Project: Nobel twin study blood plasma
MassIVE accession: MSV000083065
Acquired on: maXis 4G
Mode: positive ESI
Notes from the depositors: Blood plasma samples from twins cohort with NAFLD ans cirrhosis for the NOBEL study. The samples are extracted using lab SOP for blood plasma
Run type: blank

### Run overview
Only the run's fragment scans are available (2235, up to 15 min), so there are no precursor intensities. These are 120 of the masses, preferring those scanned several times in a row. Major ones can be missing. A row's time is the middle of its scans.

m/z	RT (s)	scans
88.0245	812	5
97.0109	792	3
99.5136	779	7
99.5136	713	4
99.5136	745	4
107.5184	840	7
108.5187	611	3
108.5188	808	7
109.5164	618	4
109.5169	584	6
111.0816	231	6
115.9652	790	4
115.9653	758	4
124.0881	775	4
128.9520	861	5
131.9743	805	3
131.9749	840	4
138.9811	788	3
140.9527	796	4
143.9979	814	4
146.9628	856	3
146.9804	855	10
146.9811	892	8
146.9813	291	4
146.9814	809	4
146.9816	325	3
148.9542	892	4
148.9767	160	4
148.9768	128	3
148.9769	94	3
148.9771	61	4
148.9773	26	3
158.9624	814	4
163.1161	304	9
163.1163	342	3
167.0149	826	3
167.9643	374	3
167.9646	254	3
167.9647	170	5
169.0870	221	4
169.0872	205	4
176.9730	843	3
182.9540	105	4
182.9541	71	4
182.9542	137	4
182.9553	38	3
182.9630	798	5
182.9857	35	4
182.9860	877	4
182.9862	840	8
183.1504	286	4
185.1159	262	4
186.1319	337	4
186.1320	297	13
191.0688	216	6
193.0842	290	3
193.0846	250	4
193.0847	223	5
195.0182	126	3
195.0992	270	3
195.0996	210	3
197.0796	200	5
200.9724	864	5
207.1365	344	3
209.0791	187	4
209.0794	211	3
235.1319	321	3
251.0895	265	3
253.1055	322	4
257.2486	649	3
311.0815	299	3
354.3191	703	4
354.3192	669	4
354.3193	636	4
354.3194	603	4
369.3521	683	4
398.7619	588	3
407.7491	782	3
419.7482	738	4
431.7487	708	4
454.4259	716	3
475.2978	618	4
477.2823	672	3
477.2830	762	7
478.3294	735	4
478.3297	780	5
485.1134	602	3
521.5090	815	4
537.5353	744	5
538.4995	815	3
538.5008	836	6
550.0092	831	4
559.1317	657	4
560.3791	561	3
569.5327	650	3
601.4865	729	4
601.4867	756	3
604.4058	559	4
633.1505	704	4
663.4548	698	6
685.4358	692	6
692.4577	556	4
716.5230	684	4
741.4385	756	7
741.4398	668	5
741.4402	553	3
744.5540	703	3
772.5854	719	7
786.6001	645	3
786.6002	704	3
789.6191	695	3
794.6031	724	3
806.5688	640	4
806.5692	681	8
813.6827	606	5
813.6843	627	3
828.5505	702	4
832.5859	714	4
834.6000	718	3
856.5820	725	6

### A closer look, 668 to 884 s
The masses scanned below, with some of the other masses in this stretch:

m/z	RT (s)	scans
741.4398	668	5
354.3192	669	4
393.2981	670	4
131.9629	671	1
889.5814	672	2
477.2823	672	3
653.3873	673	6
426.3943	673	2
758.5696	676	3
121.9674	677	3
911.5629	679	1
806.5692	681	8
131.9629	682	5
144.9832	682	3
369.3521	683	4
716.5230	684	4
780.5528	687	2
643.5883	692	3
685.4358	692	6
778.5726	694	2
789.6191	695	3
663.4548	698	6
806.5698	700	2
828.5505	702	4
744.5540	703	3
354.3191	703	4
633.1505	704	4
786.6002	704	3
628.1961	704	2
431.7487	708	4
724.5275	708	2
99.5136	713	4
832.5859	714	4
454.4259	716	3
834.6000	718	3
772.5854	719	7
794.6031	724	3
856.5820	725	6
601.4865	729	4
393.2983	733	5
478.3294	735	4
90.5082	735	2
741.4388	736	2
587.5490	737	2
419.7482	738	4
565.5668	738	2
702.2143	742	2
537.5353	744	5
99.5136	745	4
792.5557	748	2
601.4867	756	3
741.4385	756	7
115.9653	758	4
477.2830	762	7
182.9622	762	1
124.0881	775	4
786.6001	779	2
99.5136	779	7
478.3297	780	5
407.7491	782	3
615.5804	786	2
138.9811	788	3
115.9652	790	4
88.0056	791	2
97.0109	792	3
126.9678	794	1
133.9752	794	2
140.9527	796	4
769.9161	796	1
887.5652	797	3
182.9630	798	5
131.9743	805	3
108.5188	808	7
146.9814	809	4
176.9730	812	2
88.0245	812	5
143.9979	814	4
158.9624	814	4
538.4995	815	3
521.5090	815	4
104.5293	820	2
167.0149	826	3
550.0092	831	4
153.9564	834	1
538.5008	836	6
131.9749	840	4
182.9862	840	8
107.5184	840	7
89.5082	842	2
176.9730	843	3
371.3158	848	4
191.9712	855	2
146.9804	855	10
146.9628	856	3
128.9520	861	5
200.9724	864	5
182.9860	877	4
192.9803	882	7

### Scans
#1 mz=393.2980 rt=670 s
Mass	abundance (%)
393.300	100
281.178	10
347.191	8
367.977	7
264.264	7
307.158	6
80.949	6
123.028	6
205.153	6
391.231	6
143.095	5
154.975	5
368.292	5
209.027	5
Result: Best ion formula, uncertain: C22H42NaO4+. Another ion of the same compound would help confirm this.

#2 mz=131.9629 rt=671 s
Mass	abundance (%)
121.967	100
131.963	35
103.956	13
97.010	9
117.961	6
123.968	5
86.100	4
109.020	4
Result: Likely inorganic or metal-containing ion.

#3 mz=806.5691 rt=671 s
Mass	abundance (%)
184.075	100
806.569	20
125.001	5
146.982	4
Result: The ion is C46H81NO8P+. This scan alone may not settle the call.

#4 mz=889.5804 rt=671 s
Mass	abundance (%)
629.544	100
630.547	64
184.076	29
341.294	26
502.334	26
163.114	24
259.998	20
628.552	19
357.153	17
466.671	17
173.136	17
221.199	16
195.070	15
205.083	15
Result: Best ion formula, uncertain: C47H86O13P+. This scan alone may not settle the call.

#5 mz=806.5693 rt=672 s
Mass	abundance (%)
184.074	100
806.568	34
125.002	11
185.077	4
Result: The ion is C46H81NO8P+. This scan alone may not settle the call.

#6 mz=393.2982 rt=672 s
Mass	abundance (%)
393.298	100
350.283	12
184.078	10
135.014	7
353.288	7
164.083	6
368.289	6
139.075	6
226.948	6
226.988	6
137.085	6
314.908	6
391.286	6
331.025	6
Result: Best ion formula, uncertain: C22H42NaO4+. Another ion of the same compound would help confirm this.

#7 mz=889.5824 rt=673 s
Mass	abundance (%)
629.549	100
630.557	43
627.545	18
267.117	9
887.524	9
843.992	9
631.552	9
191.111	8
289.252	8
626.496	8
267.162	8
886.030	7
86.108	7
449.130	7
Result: Probably PI 38:3, C47H85O13P, as [M+H]+.
Assigned peaks:
  630.557: C41H74O4+•
  629.549: C41H73O4+
  627.545: C38H76O4P+
  289.252: C20H33O+
  267.117: C21H15+

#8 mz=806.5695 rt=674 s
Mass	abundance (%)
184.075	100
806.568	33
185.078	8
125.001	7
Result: The ion is C46H81NO8P+. This scan alone may not settle the call.

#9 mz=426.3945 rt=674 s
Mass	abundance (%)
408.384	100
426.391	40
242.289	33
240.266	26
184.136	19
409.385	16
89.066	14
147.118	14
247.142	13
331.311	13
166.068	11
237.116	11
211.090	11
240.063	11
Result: The ion is C26H52NO3+.

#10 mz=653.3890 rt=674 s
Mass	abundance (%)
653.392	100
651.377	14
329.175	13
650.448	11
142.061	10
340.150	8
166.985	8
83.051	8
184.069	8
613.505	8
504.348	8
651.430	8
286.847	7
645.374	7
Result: Unknown.

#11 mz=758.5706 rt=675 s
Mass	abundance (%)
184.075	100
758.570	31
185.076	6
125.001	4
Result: Lipid: PC 34:2 (C42H80NO8P, [M+H]+).

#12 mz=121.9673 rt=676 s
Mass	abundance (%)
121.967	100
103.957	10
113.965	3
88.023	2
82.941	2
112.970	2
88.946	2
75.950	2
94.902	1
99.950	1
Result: Likely inorganic or metal-containing ion.

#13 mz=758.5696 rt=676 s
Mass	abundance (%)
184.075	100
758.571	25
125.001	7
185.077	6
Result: [M+H]+ of PC 34:2, C42H80NO8P (rule-based lipid annotation). Only the total of carbons and double bonds is known.
Assigned peaks:
  758.571: C42H81NO8P+ precursor
  184.075: C12H10NO+
  125.001: C2H6O4P+

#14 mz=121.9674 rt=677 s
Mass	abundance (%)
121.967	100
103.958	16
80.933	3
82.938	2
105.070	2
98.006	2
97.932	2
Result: Likely inorganic or metal-containing ion.

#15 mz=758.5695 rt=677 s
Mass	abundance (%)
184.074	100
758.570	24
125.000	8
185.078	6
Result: PC 34:2, C42H80NO8P, [M+H]+; phosphatidylcholine by its class-specific fragments.
Assigned peaks:
  758.570: C42H81NO8P+ precursor
  125.000: C2H6O4P+

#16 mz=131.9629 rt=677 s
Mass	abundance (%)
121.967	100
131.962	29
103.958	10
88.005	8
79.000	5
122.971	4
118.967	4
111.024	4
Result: Likely inorganic or metal-containing ion.

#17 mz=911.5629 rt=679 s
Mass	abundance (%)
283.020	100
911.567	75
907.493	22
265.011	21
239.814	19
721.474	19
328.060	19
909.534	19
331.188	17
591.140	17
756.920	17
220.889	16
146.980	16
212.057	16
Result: Probably PI 38:3, C47H85O13P, as [M+Na]+.

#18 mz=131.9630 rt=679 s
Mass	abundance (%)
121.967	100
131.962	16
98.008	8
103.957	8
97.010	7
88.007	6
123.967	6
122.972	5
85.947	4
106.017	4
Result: Likely inorganic or metal-containing ion.

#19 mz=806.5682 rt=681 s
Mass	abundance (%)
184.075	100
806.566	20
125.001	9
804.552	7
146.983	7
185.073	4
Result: Likely formula C46H80NO8P ([M+H]+, ion C46H81NO8P+). Class: Glycerophospholipids.
Assigned peaks:
  806.566: C46H81NO8P+ precursor
  184.075: C12H10NO+

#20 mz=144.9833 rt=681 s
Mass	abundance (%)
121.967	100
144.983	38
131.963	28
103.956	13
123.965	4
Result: Best ion formula, uncertain: C5H2N2NaS+. This scan alone may not settle the call. Some main peaks are unassigned, so the spectrum may be mixed.

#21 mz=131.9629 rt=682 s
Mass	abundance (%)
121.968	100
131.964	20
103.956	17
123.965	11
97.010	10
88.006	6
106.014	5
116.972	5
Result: Likely inorganic or metal-containing ion.

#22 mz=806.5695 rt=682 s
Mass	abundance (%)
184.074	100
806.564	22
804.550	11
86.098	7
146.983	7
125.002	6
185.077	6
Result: Likely formula C46H80NO8P ([M+H]+, ion C46H81NO8P+). Class: Glycerophospholipids.
Assigned peaks:
  806.564: C46H81NO8P+ precursor
  184.074: C5H15NO4P+

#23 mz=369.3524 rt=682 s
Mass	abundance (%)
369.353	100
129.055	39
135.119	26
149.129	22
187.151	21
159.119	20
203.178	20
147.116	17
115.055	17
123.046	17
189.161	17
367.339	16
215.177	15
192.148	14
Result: The ion is C27H45+. This scan alone may not settle the call. Some main peaks are unassigned, so the spectrum may be mixed.

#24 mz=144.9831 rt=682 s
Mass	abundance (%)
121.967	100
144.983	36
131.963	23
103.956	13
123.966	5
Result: Best ion formula, uncertain: C5H2N2NaS+. This scan alone may not settle the call. Some main peaks are unassigned, so the spectrum may be mixed.

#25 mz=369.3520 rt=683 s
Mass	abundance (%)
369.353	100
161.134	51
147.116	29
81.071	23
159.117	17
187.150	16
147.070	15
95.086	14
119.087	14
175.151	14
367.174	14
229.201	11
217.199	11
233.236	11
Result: Best ion formula, uncertain: C27H45+.

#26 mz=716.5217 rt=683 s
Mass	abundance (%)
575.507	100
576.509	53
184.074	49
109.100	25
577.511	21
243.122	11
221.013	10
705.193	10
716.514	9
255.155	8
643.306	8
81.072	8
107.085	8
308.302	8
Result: The ion is C39H75NO8P+.

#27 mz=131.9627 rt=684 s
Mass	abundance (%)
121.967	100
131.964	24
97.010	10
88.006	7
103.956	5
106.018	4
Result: Likely inorganic or metal-containing ion.

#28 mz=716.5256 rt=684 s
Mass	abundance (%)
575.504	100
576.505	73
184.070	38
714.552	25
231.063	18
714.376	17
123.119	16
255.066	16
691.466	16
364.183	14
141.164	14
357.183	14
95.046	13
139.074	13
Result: The ion is C39H75NO8P+. This scan alone may not settle the call.

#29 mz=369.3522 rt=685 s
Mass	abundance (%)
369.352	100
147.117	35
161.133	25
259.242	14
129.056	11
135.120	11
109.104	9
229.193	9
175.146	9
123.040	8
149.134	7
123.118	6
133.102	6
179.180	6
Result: The ion is C27H45+.

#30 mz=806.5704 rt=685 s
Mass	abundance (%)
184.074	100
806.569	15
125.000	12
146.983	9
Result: Likely formula C46H80NO8P ([M+H]+, ion C46H81NO8P+). Class: Glycerophospholipids.
Assigned peaks:
  806.569: C46H81NO8P+ precursor
  184.074: C5H15NO4P+
  146.983: C4H4O4P+
  125.000: C2H6O4P+

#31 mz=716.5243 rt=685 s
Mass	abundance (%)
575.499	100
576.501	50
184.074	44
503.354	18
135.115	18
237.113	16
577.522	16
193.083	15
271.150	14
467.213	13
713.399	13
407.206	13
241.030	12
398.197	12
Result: The ion is C39H75NO8P+.

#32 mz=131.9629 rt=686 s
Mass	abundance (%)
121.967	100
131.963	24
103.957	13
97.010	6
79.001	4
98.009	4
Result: Likely inorganic or metal-containing ion.

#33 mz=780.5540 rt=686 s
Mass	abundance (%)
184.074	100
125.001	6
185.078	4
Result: PC 36:5, C44H78NO8P, [M+H]+; phosphatidylcholine by its class-specific fragments.
Assigned peaks:
  184.074: C5H15NO4P+

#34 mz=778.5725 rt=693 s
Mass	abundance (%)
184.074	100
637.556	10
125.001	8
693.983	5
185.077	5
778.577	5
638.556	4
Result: The ion is C45H81NO7P+.
Assigned peaks:
  778.577: C45H81NO7P+ precursor
  637.556: C43H73O3+ (C2H8NO4P lost)
  184.074: C5H15NO4P+

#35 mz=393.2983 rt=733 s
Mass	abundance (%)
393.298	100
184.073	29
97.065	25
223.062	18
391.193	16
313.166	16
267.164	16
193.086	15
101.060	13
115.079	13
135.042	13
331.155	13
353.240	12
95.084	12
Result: Not annotated.

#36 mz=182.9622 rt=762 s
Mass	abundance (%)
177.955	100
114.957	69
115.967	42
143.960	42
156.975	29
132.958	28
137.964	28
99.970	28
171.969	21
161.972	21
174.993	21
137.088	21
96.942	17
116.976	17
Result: Likely inorganic or metal-containing ion.

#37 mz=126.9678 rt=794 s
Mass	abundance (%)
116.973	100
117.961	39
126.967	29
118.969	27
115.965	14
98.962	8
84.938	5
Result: Likely inorganic or metal-containing ion.

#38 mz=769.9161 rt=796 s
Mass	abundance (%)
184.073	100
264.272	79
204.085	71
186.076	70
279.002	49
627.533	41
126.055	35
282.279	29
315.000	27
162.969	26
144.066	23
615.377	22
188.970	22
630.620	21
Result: Not annotated.

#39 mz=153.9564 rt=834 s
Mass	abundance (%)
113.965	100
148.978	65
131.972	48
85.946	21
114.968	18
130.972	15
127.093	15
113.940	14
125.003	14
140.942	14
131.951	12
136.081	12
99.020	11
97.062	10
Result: Likely inorganic or metal-containing ion.

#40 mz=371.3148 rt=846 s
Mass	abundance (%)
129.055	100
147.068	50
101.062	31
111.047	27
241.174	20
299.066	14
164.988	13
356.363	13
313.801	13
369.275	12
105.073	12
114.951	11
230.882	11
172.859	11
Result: Best ion formula, uncertain: C22H43O4+. Some main peaks are unassigned, so the spectrum may be mixed.

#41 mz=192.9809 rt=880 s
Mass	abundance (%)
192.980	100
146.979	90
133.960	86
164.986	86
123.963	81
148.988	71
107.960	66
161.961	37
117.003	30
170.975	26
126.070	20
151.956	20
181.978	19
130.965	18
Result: Likely inorganic or metal-containing ion.

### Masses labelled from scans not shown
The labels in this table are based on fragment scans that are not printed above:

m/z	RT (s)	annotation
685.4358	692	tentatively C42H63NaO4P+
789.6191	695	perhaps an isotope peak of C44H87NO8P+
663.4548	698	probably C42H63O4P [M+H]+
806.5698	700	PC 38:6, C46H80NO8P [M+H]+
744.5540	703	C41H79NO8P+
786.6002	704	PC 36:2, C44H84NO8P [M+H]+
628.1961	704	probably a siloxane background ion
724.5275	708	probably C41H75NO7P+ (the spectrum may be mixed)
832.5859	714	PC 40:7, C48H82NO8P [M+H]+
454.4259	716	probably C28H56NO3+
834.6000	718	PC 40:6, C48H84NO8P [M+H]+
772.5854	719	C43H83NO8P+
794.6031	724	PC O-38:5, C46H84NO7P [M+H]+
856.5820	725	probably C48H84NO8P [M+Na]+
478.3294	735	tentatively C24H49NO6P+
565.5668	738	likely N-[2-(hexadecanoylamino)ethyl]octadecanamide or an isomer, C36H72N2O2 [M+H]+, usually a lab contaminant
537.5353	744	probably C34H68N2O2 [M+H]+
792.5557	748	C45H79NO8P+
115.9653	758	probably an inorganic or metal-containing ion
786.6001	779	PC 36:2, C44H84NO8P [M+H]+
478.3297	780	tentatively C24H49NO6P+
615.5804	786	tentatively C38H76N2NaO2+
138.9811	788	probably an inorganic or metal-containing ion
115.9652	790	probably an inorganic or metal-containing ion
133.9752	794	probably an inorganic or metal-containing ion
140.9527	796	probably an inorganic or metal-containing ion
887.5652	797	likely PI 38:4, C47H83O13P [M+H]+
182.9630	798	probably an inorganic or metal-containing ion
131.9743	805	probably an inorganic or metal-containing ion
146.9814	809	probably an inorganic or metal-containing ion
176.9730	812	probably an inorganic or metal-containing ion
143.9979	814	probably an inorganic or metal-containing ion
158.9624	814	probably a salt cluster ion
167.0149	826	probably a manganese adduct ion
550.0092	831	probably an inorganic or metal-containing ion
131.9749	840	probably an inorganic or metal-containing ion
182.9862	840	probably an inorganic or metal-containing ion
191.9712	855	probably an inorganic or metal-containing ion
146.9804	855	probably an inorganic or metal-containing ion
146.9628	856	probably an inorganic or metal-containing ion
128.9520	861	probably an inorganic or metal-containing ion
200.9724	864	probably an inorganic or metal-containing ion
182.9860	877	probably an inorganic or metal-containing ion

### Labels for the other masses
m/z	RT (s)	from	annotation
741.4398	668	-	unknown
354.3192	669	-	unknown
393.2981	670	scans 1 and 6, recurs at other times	tentatively C22H42NaO4+ (perhaps background, or a peak's tail)
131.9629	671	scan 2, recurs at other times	probably an inorganic or metal-containing ion (perhaps background, or a peak's tail)
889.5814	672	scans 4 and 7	likely PI 38:3, C47H85O13P [M+H]+
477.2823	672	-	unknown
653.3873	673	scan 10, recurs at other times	unknown (perhaps background, or a peak's tail)
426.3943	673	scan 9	probably C26H52NO3+
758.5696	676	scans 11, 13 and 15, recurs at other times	PC 34:2, C42H80NO8P [M+H]+ (perhaps background, or a peak's tail)
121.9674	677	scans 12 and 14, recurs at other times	probably an inorganic or metal-containing ion (perhaps background, or a peak's tail)
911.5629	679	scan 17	likely PI 38:3, C47H85O13P [M+Na]+
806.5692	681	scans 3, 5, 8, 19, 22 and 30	probably C46H80NO8P [M+H]+
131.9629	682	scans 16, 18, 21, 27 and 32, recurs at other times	probably an inorganic or metal-containing ion (perhaps background, or a peak's tail)
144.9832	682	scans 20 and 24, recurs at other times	tentatively C5H2N2NaS+ (the spectrum may be mixed) (perhaps background, or a peak's tail)
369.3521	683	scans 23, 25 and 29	probably C27H45+ (the spectrum may be mixed)
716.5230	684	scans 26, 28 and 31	probably C39H75NO8P+
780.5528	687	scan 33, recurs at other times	PC 36:5, C44H78NO8P [M+H]+ (perhaps background, or a peak's tail)
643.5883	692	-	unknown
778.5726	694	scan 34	C45H81NO7P+
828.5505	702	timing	probably [M+Na]+ of the molecule that gives 806.5698 (PC 38:6)
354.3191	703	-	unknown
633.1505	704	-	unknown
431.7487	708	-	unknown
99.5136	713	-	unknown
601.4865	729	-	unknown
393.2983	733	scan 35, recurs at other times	unknown (perhaps background, or a peak's tail)
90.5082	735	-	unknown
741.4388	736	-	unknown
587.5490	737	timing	probably [M+Na]+ of the molecule that gives 565.5668 (likely N-[2-(hexadecanoylamino)ethyl]octadecanamide or an isomer), usually a lab contaminant
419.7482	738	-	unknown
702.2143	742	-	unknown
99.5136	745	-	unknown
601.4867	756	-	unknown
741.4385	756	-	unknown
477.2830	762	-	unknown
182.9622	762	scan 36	probably an inorganic or metal-containing ion
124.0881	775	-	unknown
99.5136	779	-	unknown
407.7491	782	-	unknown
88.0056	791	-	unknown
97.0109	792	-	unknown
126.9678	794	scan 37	probably an inorganic or metal-containing ion
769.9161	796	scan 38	unknown
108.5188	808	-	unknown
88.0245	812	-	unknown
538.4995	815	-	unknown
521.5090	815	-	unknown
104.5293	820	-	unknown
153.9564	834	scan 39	probably an inorganic or metal-containing ion
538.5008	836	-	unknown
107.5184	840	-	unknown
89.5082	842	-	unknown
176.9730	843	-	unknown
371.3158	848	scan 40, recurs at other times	tentatively C22H43O4+ (the spectrum may be mixed) (perhaps background, or a peak's tail)
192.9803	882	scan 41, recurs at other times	probably an inorganic or metal-containing ion (perhaps background, or a peak's tail)

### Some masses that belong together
- At 700 s, 2 masses probably come from one molecule, PC 38:6 (C46H80NO8P): 806.5698 [M+H]+ and 828.5505 [M+Na]+.
- At 738 s, 2 masses probably come from one molecule, likely N-[2-(hexadecanoylamino)ethyl]octadecanamide or an isomer (C36H72N2O2), usually a lab contaminant: 565.5668 [M+H]+ and 587.5490 [M+Na]+.